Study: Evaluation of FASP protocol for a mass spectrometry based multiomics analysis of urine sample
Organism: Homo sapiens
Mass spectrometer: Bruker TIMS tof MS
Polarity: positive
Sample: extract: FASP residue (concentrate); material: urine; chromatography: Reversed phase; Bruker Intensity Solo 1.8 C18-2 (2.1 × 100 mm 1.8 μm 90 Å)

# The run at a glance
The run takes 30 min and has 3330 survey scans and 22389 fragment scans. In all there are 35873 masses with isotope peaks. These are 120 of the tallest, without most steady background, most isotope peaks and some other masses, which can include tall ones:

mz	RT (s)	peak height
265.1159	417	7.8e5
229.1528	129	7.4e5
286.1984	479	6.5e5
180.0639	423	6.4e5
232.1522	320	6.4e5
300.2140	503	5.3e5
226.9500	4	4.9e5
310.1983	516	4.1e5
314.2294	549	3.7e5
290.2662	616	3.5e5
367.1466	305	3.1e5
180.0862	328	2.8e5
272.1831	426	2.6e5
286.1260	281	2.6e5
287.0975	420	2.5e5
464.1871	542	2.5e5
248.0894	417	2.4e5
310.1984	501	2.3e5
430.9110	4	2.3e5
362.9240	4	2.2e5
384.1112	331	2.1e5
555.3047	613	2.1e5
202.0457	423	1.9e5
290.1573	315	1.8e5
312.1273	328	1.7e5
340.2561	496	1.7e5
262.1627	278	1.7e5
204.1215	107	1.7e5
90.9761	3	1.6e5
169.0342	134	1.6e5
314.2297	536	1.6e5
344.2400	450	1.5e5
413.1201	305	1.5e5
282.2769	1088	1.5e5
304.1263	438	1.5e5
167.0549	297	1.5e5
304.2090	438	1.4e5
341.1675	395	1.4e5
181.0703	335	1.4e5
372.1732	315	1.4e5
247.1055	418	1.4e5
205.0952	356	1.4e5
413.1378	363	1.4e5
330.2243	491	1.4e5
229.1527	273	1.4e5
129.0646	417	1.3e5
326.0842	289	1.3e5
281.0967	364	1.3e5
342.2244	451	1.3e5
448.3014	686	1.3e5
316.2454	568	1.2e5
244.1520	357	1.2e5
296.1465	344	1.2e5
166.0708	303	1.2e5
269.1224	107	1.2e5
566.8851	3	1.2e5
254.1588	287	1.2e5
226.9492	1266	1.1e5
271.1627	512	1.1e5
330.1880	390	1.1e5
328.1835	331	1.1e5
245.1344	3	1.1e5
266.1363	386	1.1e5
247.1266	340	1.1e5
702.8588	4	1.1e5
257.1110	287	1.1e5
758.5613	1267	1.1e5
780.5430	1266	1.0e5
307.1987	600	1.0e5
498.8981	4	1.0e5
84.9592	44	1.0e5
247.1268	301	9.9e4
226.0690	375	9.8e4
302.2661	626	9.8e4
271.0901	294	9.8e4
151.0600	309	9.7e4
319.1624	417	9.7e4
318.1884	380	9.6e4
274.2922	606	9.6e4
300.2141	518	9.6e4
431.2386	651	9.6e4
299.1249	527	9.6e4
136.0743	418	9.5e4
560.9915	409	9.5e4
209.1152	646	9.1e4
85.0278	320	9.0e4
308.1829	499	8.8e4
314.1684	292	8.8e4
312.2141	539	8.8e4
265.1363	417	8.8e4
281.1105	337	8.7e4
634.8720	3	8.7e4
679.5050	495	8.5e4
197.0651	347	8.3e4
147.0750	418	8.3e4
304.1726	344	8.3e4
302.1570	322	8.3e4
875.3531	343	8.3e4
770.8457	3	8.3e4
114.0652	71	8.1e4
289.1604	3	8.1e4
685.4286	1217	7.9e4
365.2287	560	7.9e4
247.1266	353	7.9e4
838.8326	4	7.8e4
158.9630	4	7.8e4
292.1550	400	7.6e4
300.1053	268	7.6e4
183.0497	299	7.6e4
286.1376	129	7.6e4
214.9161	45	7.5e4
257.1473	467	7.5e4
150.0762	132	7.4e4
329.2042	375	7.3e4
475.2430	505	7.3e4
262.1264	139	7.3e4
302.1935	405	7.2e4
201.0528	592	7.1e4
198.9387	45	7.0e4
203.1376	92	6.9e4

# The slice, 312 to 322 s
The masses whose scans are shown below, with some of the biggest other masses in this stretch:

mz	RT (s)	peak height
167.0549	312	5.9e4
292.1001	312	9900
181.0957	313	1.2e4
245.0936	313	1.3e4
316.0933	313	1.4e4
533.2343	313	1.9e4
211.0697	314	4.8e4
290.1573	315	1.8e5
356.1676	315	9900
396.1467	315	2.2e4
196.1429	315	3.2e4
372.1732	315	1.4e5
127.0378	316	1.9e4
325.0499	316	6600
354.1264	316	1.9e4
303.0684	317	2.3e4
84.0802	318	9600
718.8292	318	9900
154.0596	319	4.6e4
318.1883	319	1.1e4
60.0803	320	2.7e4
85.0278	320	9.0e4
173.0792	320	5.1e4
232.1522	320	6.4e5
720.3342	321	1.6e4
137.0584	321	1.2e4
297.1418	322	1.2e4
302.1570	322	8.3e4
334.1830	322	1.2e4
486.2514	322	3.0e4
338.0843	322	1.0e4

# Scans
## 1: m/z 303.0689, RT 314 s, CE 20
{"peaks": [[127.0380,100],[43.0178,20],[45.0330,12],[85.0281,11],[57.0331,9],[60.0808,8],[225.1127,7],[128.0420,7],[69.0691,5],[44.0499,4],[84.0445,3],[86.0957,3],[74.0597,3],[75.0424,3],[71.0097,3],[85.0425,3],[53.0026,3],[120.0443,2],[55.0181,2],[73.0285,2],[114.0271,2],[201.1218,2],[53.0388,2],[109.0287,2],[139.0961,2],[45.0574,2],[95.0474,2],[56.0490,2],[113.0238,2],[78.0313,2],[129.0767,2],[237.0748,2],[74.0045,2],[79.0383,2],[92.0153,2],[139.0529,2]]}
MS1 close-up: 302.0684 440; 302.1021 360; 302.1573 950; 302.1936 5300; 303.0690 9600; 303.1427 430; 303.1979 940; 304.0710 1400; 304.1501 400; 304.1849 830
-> Fragments: 127.0380 C6H7O3+, 85.0281 C4H5O2+, 45.0330 C2H5O+, 43.0178 C2H3O+. Likely formula C12H14O9 ([M+H]+, ion C12H15O9+).

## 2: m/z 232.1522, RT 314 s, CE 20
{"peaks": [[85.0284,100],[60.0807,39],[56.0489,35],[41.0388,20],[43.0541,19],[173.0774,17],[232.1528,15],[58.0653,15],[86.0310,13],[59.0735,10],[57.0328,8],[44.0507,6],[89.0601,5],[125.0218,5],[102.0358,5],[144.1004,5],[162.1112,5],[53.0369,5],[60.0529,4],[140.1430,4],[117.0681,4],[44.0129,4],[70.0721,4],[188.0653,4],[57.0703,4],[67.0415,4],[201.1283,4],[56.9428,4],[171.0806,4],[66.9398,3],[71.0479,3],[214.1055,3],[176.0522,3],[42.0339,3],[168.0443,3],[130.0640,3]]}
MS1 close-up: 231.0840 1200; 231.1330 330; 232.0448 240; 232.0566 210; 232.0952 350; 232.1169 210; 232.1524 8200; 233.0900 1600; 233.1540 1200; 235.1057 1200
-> Fragments: 85.0284 C4H5O2+, 60.0807 C3H10N+, 58.0653 C3H8N+, 56.0489 C3H6N+, 43.0541 C3H7+, 41.0388 C3H5+. The ion is C11H22NO4+. Likely class: Fatty Acyls.

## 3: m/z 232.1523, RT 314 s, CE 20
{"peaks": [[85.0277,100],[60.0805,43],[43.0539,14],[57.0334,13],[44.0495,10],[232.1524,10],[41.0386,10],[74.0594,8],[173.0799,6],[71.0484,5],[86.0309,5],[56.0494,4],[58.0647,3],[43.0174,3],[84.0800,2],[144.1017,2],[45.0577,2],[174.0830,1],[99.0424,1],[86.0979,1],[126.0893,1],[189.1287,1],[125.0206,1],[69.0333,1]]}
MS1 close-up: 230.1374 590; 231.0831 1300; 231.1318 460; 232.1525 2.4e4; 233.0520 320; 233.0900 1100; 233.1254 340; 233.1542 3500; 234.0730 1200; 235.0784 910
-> Peaks explained: 85.0277 C4H5O2+, 60.0805 C3H10N+, 43.0539 C3H7+. The ion is C11H22NO4+. Likely class: Fatty Acyls.

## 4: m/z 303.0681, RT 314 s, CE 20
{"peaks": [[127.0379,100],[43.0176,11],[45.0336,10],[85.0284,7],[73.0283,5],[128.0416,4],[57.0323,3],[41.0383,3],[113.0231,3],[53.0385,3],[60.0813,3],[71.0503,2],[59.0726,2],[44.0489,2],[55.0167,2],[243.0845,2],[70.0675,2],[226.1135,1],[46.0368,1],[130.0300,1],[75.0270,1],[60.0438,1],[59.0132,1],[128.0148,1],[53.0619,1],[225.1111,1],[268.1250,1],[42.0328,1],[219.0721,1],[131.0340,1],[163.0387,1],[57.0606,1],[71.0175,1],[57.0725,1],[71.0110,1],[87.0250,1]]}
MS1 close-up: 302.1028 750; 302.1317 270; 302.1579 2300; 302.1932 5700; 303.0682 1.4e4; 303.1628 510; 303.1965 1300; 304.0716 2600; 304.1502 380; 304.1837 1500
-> Fragments: 127.0379 C6H7O3+, 43.0176 C2H3O+. Likely formula C12H14O9 ([M+H]+, ion C12H15O9+). Likely class: Organooxygen compounds.

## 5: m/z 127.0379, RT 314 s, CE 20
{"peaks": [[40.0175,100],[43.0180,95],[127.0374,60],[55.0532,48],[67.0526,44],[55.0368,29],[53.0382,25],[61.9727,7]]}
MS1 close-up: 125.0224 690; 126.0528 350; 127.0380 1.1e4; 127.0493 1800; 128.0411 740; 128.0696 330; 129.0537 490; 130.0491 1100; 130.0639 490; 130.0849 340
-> Elutes with scan 1, whose fragments include this mass, so it may be a piece broken off in the ion source. Without that clue: Losses from the precursor: C2H2O3 to 53.0382. Peaks explained: 55.0532 C4H7+, 53.0382 C4H5+, 43.0180 C2H3O+. Tentative composition C6H7O3+.

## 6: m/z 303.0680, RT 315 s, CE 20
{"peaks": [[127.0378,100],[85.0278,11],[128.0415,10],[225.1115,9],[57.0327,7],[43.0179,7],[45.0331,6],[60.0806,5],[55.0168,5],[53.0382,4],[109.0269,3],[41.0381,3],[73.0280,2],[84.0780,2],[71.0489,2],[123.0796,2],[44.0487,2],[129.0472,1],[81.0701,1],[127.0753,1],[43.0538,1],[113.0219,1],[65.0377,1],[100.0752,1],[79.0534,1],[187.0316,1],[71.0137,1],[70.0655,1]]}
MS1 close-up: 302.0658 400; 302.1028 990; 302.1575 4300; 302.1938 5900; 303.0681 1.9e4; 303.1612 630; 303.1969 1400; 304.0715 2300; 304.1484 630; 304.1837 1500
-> Peaks explained: 127.0378 C6H7O3+, 85.0278 C4H5O2+, 57.0327 C3H5O+. Likely formula C12H14O9 ([M+H]+, ion C12H15O9+). Likely class: Organooxygen compounds.

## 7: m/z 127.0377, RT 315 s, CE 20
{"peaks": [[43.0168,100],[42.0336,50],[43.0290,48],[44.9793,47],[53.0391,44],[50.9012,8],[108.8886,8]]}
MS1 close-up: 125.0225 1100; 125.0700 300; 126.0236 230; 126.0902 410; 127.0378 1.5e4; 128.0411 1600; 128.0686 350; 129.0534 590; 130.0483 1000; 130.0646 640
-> Appears at about the same time as scan 1, whose fragments include this mass, so it may be a piece broken off in the ion source. Going by this scan only: Losses from the precursor: C2H2O3 to 53.0391. Tentative composition C6H7O3+.

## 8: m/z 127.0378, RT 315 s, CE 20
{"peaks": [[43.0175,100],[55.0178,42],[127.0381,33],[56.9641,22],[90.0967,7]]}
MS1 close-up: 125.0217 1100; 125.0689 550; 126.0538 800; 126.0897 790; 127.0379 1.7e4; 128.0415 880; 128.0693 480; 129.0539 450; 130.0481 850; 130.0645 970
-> Elutes with scan 1, which has this ion among its fragments, so it may be a piece broken off in the ion source. Going by this scan only: Assigned ions: 55.0178 C3H3O+, 43.0175 C2H3O+. Tentative composition C6H7O3+.

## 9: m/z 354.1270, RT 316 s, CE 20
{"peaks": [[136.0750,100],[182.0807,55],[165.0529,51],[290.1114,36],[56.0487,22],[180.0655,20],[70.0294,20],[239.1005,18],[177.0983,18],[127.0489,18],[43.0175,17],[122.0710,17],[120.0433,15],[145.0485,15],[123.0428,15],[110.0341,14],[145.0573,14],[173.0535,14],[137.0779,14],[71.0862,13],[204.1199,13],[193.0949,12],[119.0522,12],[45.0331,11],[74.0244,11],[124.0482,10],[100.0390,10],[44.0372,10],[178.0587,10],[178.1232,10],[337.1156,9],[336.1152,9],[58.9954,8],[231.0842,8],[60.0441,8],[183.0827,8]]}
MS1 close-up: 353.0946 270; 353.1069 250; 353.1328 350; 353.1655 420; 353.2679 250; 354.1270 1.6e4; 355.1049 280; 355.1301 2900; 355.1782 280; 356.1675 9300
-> Losses from the precursor: CH2O2 + H2O to 290.1114. [M+H]+ of C15H19N3O7; a weak lead is Asp-Gly-Tyr, NC(CC(=O)O)C(=O)NCC(=O)NC(Cc1ccc(O)cc1)C(=O)O or something close to it. A better scan would help confirm this.

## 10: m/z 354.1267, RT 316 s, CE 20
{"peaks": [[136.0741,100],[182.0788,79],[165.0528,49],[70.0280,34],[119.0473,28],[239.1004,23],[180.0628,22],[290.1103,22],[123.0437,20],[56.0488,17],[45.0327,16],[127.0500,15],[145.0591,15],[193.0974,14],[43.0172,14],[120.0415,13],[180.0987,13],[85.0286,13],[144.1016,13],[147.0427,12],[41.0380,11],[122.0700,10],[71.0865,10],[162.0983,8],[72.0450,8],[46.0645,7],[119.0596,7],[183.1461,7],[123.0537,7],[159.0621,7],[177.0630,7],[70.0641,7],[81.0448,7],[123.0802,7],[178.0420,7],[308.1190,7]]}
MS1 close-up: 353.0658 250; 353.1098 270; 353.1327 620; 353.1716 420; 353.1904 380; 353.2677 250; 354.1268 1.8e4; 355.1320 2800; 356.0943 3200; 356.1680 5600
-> [M+H]+ of C15H19N3O7; a weak lead is Asp-Gly-Tyr, NC(CC(=O)O)C(=O)NCC(=O)NC(Cc1ccc(O)cc1)C(=O)O or something close to it. Likely class: Polypeptides. A better scan would help confirm this.

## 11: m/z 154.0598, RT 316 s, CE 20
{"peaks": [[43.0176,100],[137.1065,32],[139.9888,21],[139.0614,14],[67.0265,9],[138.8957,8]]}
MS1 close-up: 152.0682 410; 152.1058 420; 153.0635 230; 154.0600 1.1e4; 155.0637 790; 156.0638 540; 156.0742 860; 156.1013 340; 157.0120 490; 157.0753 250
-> Tentative composition C6H8N3O2+.
Candidates for C6H7N3O2 [M+H]+, with the chance of each: Methyl 3-aminopyrazine-2-carboxylic acid, COC(=O)c1nccnc1N, p=8%; (3-aminopyrazin-2-yl)methyl formate, Nc1nccnc1COC=O, p=3%; none of these, p=89%

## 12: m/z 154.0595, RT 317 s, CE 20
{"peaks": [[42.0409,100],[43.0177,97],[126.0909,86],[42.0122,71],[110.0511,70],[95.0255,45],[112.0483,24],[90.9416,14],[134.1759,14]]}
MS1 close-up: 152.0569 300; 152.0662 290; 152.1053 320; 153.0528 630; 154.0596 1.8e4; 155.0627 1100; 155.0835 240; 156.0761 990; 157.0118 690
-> Tentative composition C6H8N3O2+. A better scan would help confirm this. Some main peaks are unassigned, so the spectrum may be mixed.

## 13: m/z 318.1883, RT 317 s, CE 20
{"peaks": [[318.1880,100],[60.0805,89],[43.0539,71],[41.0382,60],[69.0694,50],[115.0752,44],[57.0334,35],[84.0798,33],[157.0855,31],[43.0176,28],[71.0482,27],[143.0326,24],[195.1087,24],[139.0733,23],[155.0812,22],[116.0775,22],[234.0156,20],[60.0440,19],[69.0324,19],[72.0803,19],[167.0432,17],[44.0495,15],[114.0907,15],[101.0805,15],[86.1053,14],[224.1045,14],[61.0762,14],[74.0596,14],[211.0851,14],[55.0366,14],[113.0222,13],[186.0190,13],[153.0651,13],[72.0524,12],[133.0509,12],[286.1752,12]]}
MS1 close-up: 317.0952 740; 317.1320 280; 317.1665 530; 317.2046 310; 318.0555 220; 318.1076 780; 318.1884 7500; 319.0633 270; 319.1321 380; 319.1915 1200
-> Tentative composition C15H28NO6+. A better scan would help confirm this.

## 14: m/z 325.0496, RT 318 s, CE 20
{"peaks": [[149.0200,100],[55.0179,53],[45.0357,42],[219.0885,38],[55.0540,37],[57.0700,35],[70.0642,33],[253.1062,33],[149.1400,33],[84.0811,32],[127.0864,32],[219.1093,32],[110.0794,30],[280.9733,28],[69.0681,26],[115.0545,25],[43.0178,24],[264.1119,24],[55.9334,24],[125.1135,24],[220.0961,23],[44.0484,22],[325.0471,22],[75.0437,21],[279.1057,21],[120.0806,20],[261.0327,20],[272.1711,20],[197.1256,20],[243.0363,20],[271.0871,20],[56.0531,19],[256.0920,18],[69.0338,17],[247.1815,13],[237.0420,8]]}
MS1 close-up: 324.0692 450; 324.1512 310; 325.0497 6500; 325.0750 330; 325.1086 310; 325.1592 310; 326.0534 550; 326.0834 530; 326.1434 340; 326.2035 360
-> Appears at about the same time as scan 1, and together they fit one molecule, C12H14O9, as [M+H]+ there and [M+Na]+ here. Going by this scan only: Losses from the precursor: C6H8O6 to 149.0200. By mass alone: 70.0642 C4H8N+, 57.0700 C4H9+, 55.0540 C4H7+, 55.0179 C3H3O+, 43.0178 C2H3O+.

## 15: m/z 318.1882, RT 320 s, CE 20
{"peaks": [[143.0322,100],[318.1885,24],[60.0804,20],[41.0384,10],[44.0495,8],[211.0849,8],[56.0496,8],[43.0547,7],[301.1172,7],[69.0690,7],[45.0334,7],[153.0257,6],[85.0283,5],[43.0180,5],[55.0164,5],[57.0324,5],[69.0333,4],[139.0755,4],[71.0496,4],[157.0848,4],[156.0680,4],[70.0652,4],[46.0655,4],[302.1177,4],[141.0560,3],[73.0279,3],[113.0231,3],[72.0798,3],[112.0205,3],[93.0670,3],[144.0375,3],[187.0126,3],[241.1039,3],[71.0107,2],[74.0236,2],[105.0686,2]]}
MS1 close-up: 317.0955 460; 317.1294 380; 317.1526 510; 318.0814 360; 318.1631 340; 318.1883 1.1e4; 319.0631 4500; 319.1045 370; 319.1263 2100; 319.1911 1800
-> Fragments: 143.0322 C6H7O4+, 60.0804 C3H10N+, 56.0496 C3H6N+, 44.0495 C2H6N+, 43.0547 C3H7+, 41.0384 C3H5+. The ion is C15H28NO6+. Likely class: Fatty Acyls.

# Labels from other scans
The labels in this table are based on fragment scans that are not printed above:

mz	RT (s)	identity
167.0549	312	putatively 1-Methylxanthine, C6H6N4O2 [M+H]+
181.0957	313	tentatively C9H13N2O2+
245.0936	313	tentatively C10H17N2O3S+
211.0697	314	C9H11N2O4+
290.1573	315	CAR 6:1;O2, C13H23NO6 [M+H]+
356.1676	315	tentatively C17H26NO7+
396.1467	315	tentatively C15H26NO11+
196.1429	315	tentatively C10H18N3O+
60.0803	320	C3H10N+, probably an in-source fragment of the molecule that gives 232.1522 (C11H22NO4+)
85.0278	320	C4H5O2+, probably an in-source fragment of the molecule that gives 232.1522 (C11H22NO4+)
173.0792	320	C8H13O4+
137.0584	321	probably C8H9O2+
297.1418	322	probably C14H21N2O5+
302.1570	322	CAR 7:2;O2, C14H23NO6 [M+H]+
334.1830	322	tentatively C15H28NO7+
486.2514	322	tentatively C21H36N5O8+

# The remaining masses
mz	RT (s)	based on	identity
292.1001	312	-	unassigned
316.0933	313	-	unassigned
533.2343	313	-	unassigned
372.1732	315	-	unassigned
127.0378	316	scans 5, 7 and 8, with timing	C6H7O3+, probably an in-source fragment of the molecule that gives 303.0684 (C12H14O9)
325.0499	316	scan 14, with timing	probably [M+Na]+ of the molecule that gives 303.0684 (C12H14O9)
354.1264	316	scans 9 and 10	tentatively Asp-Gly-Tyr or an isomer, C15H19N3O7 [M+H]+
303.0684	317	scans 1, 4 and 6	probably C12H14O9 [M+H]+
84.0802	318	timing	probably an in-source fragment of the molecule that gives 318.1883 (tentatively C15H28NO6+)
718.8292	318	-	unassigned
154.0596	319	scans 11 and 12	tentatively C6H8N3O2+
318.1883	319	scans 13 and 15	tentatively C15H28NO6+
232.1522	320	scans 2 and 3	C11H22NO4+
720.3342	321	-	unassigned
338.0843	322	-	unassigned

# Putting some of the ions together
- At 317 s, 3 masses probably come from one molecule, C12H14O9: 303.0684 [M+H]+, 325.0499 [M+Na]+ and 127.0378 fragment.